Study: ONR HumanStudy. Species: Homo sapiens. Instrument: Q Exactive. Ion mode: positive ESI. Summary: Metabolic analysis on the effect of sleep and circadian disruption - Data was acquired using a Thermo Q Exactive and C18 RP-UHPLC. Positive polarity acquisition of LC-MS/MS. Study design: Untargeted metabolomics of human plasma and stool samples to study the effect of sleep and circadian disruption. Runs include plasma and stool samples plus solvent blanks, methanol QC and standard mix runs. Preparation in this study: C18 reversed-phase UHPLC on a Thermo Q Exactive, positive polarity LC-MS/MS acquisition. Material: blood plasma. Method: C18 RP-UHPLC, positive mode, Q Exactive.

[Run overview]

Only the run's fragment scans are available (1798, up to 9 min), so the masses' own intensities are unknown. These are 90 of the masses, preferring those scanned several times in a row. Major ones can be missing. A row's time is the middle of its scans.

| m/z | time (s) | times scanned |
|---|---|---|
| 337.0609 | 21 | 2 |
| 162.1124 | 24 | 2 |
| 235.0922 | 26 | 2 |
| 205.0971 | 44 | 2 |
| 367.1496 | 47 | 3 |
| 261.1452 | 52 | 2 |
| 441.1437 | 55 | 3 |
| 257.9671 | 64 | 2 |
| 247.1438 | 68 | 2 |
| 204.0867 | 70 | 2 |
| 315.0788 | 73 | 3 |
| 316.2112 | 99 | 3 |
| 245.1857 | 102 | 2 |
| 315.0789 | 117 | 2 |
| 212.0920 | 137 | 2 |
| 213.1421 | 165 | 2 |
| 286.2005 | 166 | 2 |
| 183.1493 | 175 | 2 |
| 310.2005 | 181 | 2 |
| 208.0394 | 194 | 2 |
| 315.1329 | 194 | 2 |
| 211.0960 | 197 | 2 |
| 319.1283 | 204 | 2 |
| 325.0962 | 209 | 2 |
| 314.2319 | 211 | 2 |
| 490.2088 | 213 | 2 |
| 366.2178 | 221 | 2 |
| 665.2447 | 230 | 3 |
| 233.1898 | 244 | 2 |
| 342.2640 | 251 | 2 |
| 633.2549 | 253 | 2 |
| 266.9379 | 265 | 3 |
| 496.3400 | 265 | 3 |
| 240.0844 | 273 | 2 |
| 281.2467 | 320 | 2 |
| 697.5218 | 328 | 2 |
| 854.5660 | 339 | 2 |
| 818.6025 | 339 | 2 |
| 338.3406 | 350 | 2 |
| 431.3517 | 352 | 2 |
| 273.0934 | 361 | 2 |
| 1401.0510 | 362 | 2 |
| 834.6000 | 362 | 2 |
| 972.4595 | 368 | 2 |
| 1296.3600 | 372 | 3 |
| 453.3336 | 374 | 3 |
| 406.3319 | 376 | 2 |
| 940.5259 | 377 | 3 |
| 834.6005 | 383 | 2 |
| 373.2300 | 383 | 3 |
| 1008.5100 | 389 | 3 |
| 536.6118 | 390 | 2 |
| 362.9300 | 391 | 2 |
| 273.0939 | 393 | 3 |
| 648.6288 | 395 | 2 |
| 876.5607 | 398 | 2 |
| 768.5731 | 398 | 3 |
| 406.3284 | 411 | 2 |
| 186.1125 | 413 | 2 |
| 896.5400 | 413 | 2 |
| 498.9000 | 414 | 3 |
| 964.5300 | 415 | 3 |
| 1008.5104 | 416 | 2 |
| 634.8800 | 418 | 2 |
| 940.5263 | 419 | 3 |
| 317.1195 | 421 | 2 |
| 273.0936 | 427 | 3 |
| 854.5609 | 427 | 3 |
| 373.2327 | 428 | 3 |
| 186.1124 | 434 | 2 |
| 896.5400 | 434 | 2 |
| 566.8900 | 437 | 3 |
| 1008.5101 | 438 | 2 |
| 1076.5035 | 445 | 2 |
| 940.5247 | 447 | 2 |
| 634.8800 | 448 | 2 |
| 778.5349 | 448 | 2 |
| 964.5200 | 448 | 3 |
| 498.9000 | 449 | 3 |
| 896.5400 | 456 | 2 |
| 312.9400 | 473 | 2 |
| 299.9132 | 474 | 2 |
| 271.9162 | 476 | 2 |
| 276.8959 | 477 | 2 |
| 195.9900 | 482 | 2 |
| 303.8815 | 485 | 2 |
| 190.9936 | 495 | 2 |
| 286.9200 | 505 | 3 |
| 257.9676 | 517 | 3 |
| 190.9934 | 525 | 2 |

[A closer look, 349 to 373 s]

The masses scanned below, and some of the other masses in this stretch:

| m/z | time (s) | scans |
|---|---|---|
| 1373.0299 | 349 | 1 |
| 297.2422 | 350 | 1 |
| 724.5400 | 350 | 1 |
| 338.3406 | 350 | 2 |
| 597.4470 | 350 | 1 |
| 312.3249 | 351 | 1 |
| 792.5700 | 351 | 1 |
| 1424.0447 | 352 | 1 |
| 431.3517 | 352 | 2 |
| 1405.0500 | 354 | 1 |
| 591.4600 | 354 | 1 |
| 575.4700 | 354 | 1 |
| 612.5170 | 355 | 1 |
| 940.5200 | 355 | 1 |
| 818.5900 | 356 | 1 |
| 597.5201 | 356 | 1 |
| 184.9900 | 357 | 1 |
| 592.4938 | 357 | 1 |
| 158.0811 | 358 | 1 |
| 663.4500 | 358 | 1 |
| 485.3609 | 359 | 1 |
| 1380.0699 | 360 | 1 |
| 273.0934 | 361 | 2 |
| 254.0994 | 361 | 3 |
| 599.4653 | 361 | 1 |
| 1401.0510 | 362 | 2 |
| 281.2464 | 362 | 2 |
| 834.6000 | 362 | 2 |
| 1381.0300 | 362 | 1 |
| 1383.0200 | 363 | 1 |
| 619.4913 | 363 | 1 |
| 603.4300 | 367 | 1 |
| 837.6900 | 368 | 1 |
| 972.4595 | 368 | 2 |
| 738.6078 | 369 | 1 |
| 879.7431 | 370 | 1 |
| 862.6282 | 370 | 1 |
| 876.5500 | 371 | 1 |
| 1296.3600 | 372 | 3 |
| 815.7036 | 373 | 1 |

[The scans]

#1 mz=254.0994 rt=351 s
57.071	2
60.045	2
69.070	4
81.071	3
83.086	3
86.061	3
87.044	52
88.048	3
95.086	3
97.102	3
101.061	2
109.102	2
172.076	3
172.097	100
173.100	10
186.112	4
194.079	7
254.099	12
[M+Na]+ of C10H17NO5; best candidate, uncertain: 2-[acetyl(2-acetyloxyethyl)amino]ethyl acetate, CC(=O)OCCN(CCOC(C)=O)C(C)=O. Class: Carboxylic acids and derivatives.
Assigned peaks: 254.099 C10H17NNaO5+ (precursor) | 194.079 C8H13NNaO3+ | 172.097 C8H14NO3+ | 87.044 C4H7O2+ | 69.070 C5H9+
Structure candidates for C10H17NO5 [M+Na]+, most likely first: 2-[acetyl(2-acetyloxyethyl)amino]ethyl acetate, CC(=O)OCCN(CCOC(C)=O)C(C)=O 64% | not listed 36%

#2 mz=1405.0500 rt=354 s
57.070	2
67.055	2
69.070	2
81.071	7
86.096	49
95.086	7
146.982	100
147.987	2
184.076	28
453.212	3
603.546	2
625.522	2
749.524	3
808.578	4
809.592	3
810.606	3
Low-mass fragments fit 95.086 C7H11+, 86.096 C5H12N+, 81.071 C6H9+. No formula scored well. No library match.

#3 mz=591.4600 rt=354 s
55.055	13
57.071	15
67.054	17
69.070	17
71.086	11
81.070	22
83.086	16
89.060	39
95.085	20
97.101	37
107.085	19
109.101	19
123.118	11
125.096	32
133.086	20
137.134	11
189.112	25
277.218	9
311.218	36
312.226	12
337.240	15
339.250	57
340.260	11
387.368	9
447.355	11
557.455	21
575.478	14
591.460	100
Low-mass fragments fit 109.101 C8H13+, 107.085 C8H11+, 97.101 C7H13+, 95.085 C7H11+, 89.060 C4H9O2+, 83.086 C6H11+, 81.070 C6H9+, 71.086 C5H11+, 69.070 C5H9+, 67.054 C5H7+, 57.071 C4H9+, 55.055 C4H7+. No formula scored well. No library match.

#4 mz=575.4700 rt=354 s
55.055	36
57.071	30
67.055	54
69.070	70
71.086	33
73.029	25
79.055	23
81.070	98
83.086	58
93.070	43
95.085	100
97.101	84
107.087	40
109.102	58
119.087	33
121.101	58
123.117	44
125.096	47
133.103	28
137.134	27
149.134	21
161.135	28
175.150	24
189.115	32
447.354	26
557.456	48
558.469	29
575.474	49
Ion formula probably C36H63O5+. This scan alone may not settle the call.
Assigned peaks: 557.456 C36H61O4+ | 125.096 C8H13O+ | 123.117 C9H15+ | 121.101 C9H13+ | 97.101 C7H13+ | 95.085 C7H11+ | 93.070 C7H9+ | 83.086 C6H11+ | 81.070 C6H9+ | 79.055 C6H7+ | 73.029 C3H5O2+ | 71.086 C5H11+ | 69.070 C5H9+ | 67.055 C5H7+ | 57.071 C4H9+ | 55.055 C4H7+

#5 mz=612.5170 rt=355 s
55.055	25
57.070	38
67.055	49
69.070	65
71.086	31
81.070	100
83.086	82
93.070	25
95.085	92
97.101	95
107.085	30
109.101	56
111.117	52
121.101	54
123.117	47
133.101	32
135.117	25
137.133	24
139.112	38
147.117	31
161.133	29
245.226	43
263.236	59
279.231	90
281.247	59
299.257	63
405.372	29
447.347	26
Probably FA 36:3;O4, C36H66O6, as [M+NH4]+.
Assigned peaks: 405.372 C27H49O2+ | 299.257 C18H35O3+ | 281.247 C18H33O2+ | 279.231 C18H31O2+ | 263.236 C18H31O+ | 245.226 C18H29+ | 161.133 C12H17+ | 147.117 C11H15+ | 139.112 C9H15O+ | 137.133 C10H17+ | 135.117 C10H15+ | 133.101 C10H13+ | 123.117 C9H15+ | 121.101 C9H13+ | 111.117 C8H15+ | 109.101 C8H13+ | 107.085 C8H11+ | 97.101 C7H13+ | 95.085 C7H11+ | 93.070 C7H9+ | 83.086 C6H11+ | 81.070 C6H9+ | 71.086 C5H11+ | 69.070 C5H9+ | 67.055 C5H7+ | 57.070 C4H9+ | 55.055 C4H7+

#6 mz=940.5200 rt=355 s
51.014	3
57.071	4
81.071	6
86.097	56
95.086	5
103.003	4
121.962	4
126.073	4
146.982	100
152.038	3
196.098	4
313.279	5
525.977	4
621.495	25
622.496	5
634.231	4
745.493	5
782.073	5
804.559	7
Low-mass fragments fit 86.097 C5H12N+, 81.071 C6H9+. No formula scored well. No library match.

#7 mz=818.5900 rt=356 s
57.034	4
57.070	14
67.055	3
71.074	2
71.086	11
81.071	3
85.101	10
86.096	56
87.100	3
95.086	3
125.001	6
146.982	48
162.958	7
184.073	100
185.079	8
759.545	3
A weak lead: PC 36:2;O2, C44H84NO10P, [M+H]+.
Assigned peaks: 184.073 C5H15NO4P+ | 86.096 C5H12N+ | 85.101 C6H13+ | 71.086 C5H11+ | 57.070 C4H9+ | 57.034 C3H5O+

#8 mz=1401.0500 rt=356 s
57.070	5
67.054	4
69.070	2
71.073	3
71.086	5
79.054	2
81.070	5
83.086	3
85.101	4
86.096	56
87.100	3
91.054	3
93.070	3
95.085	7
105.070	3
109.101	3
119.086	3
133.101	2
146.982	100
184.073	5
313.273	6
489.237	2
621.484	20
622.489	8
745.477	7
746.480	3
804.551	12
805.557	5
Low-mass fragments fit 95.085 C7H11+, 86.096 C5H12N+, 81.070 C6H9+, 57.070 C4H9+. No formula scored well. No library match.

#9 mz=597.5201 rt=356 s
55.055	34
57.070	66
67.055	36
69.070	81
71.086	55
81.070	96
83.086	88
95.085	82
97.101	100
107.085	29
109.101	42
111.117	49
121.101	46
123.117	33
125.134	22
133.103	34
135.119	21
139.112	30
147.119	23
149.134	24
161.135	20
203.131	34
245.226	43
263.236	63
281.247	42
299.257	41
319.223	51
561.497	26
Neutral losses: 2 H2O to 561.497. Formula candidates: C35H69N2O5+, score 0.73. Assuming C35H69N2O5+: fragment formulas: 561.497 C35H65N2O3+, 319.223 C15H31N2O5+, 299.257 C18H35O3+, 281.247 C18H33O2+, 263.236 C18H31O+, 245.226 C18H29+, 139.112 C9H15O+, 123.117 C9H15+, 121.101 C9H13+, 111.117 C8H15+, 109.101 C8H13+, 107.085 C8H11+, 97.101 C7H13+, 95.085 C7H11+, 83.086 C6H11+, 81.070 C6H9+, 71.086 C5H11+, 69.070 C5H9+, 67.055 C5H7+, 57.070 C4H9+, 55.055 C4H7+. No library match.

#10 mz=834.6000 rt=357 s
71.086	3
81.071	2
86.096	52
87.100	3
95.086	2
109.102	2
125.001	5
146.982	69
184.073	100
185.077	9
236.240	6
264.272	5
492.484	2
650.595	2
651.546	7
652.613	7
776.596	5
The ion is C46H86NNaO8P+. Class: Glycerophospholipids.
Assigned peaks: 146.982 C2H5NaO4P+ | 86.096 C5H12N+

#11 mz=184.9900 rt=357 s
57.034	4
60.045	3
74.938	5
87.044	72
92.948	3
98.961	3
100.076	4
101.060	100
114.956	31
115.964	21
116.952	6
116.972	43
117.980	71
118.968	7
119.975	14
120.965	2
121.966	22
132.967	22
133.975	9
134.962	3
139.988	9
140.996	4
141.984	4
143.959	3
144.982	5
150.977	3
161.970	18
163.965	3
Reads as inorganic or metal-containing ion.

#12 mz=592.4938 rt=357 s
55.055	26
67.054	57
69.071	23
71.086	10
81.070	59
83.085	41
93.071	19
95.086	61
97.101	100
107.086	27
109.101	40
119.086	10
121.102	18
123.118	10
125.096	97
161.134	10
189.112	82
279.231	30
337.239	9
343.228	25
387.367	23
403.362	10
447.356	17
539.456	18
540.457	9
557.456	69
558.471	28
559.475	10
Ion formula probably C36H66NO5+. This ion alone may not settle the call.
Assigned peaks: 557.456 C36H61O4+ | 279.231 C18H31O2+ | 189.112 C9H17O4+ | 125.096 C8H13O+ | 119.086 C9H11+ | 109.101 C8H13+ | 107.086 C8H11+ | 97.101 C7H13+ | 95.086 C7H11+ | 93.071 C7H9+ | 83.085 C6H11+ | 81.070 C6H9+ | 71.086 C5H11+ | 69.071 C5H9+ | 67.054 C5H7+ | 55.055 C4H7+

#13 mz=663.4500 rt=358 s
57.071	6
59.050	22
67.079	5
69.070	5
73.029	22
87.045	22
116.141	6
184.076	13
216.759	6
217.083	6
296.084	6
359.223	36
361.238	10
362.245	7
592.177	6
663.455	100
Low-mass fragments fit 87.045 C4H7O2+, 73.029 C3H5O2+, 69.070 C5H9+, 59.050 C3H7O+, 57.071 C4H9+. Formula candidates: C37H64N2O6P+, score 0.10. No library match.

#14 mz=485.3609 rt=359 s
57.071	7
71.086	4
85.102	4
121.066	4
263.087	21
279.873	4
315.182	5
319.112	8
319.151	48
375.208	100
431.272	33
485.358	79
The ion is C29H50NaO4+. This ion alone may not settle the call. Some main peaks are unassigned, so the spectrum may be mixed.

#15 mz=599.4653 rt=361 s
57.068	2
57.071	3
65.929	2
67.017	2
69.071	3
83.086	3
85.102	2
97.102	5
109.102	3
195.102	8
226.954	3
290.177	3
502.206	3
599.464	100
Ion formula probably C36H64NaO5+.
Assigned peaks: 599.464 C36H64NaO5+ (precursor) | 195.102 C11H15O3+ | 109.102 C8H13+ | 97.102 C7H13+ | 83.086 C6H11+ | 69.071 C5H9+ | 67.017 C4H3O+ | 57.071 C4H9+

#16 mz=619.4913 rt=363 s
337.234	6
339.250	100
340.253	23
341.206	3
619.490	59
Ion formula probably C36H68NaO6+.
Assigned peaks: 619.490 C36H68NaO6+ (precursor) | 339.250 C18H36NaO4+ | 337.234 C18H34NaO4+

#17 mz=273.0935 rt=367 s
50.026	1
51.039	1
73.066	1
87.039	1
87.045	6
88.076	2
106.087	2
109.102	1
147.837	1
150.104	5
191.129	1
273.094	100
Ion formula probably C10H18NaO7+. This ion alone may not settle the call.
Assigned peaks: 273.094 C10H18NaO7+ (precursor) | 109.102 C8H13+ | 87.045 C4H7O2+ | 73.066 C4H9O+

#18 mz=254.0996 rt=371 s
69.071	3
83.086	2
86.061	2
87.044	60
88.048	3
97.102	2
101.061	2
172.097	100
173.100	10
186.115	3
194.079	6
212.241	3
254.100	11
[M+Na]+ of C10H17NO5; best candidate, uncertain: 2-[acetyl(2-acetyloxyethyl)amino]ethyl acetate, CC(=O)OCCN(CCOC(C)=O)C(C)=O. Class: Carboxylic acids and derivatives.
Assigned peaks: 254.100 C10H17NNaO5+ (precursor) | 194.079 C8H13NNaO3+ | 172.097 C8H14NO3+ | 87.044 C4H7O2+
Structure candidates for C10H17NO5 [M+Na]+, most likely first: 2-[acetyl(2-acetyloxyethyl)amino]ethyl acetate, CC(=O)OCCN(CCOC(C)=O)C(C)=O 65% | not listed 35%

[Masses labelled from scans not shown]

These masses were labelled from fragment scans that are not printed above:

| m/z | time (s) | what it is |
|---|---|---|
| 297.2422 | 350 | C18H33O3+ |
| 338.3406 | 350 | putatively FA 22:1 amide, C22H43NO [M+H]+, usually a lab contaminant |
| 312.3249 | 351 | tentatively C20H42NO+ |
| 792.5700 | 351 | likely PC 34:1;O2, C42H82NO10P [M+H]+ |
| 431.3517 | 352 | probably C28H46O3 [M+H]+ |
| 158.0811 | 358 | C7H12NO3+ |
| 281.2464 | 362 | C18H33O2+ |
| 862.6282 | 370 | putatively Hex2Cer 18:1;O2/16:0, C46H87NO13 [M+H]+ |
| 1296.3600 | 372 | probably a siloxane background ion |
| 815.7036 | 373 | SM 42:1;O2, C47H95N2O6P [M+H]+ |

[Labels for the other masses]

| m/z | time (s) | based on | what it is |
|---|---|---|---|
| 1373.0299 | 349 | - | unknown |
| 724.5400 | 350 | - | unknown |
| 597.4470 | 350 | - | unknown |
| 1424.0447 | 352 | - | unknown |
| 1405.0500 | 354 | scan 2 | unknown |
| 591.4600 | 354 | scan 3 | unknown |
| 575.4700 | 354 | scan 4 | tentatively C36H63O5+ |
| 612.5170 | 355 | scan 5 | likely FA 36:3;O4, C36H66O6 [M+NH4]+ |
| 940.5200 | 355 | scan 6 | unknown |
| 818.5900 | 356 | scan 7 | tentatively PC 36:2;O2, C44H84NO10P [M+H]+ |
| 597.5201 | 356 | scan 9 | unknown |
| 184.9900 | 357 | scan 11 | probably an inorganic or metal-containing ion |
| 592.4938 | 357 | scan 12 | tentatively C36H66NO5+ |
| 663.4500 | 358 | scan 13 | unknown |
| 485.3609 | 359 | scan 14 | probably C29H50NaO4+ (the spectrum may be mixed) |
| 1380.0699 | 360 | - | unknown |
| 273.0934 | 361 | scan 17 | tentatively C10H18NaO7+ |
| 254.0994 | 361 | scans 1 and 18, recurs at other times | tentatively 2-[acetyl(2-acetyloxyethyl)amino]ethyl acetate, C10H17NO5 [M+Na]+, usually a lab contaminant (perhaps background, or a peak's tail) |
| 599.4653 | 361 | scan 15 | tentatively C36H64NaO5+ |
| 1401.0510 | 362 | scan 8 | unknown |
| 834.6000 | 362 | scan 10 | C46H86NNaO8P+ |
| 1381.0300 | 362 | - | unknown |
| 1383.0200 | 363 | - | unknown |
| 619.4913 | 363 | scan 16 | tentatively C36H68NaO6+ |
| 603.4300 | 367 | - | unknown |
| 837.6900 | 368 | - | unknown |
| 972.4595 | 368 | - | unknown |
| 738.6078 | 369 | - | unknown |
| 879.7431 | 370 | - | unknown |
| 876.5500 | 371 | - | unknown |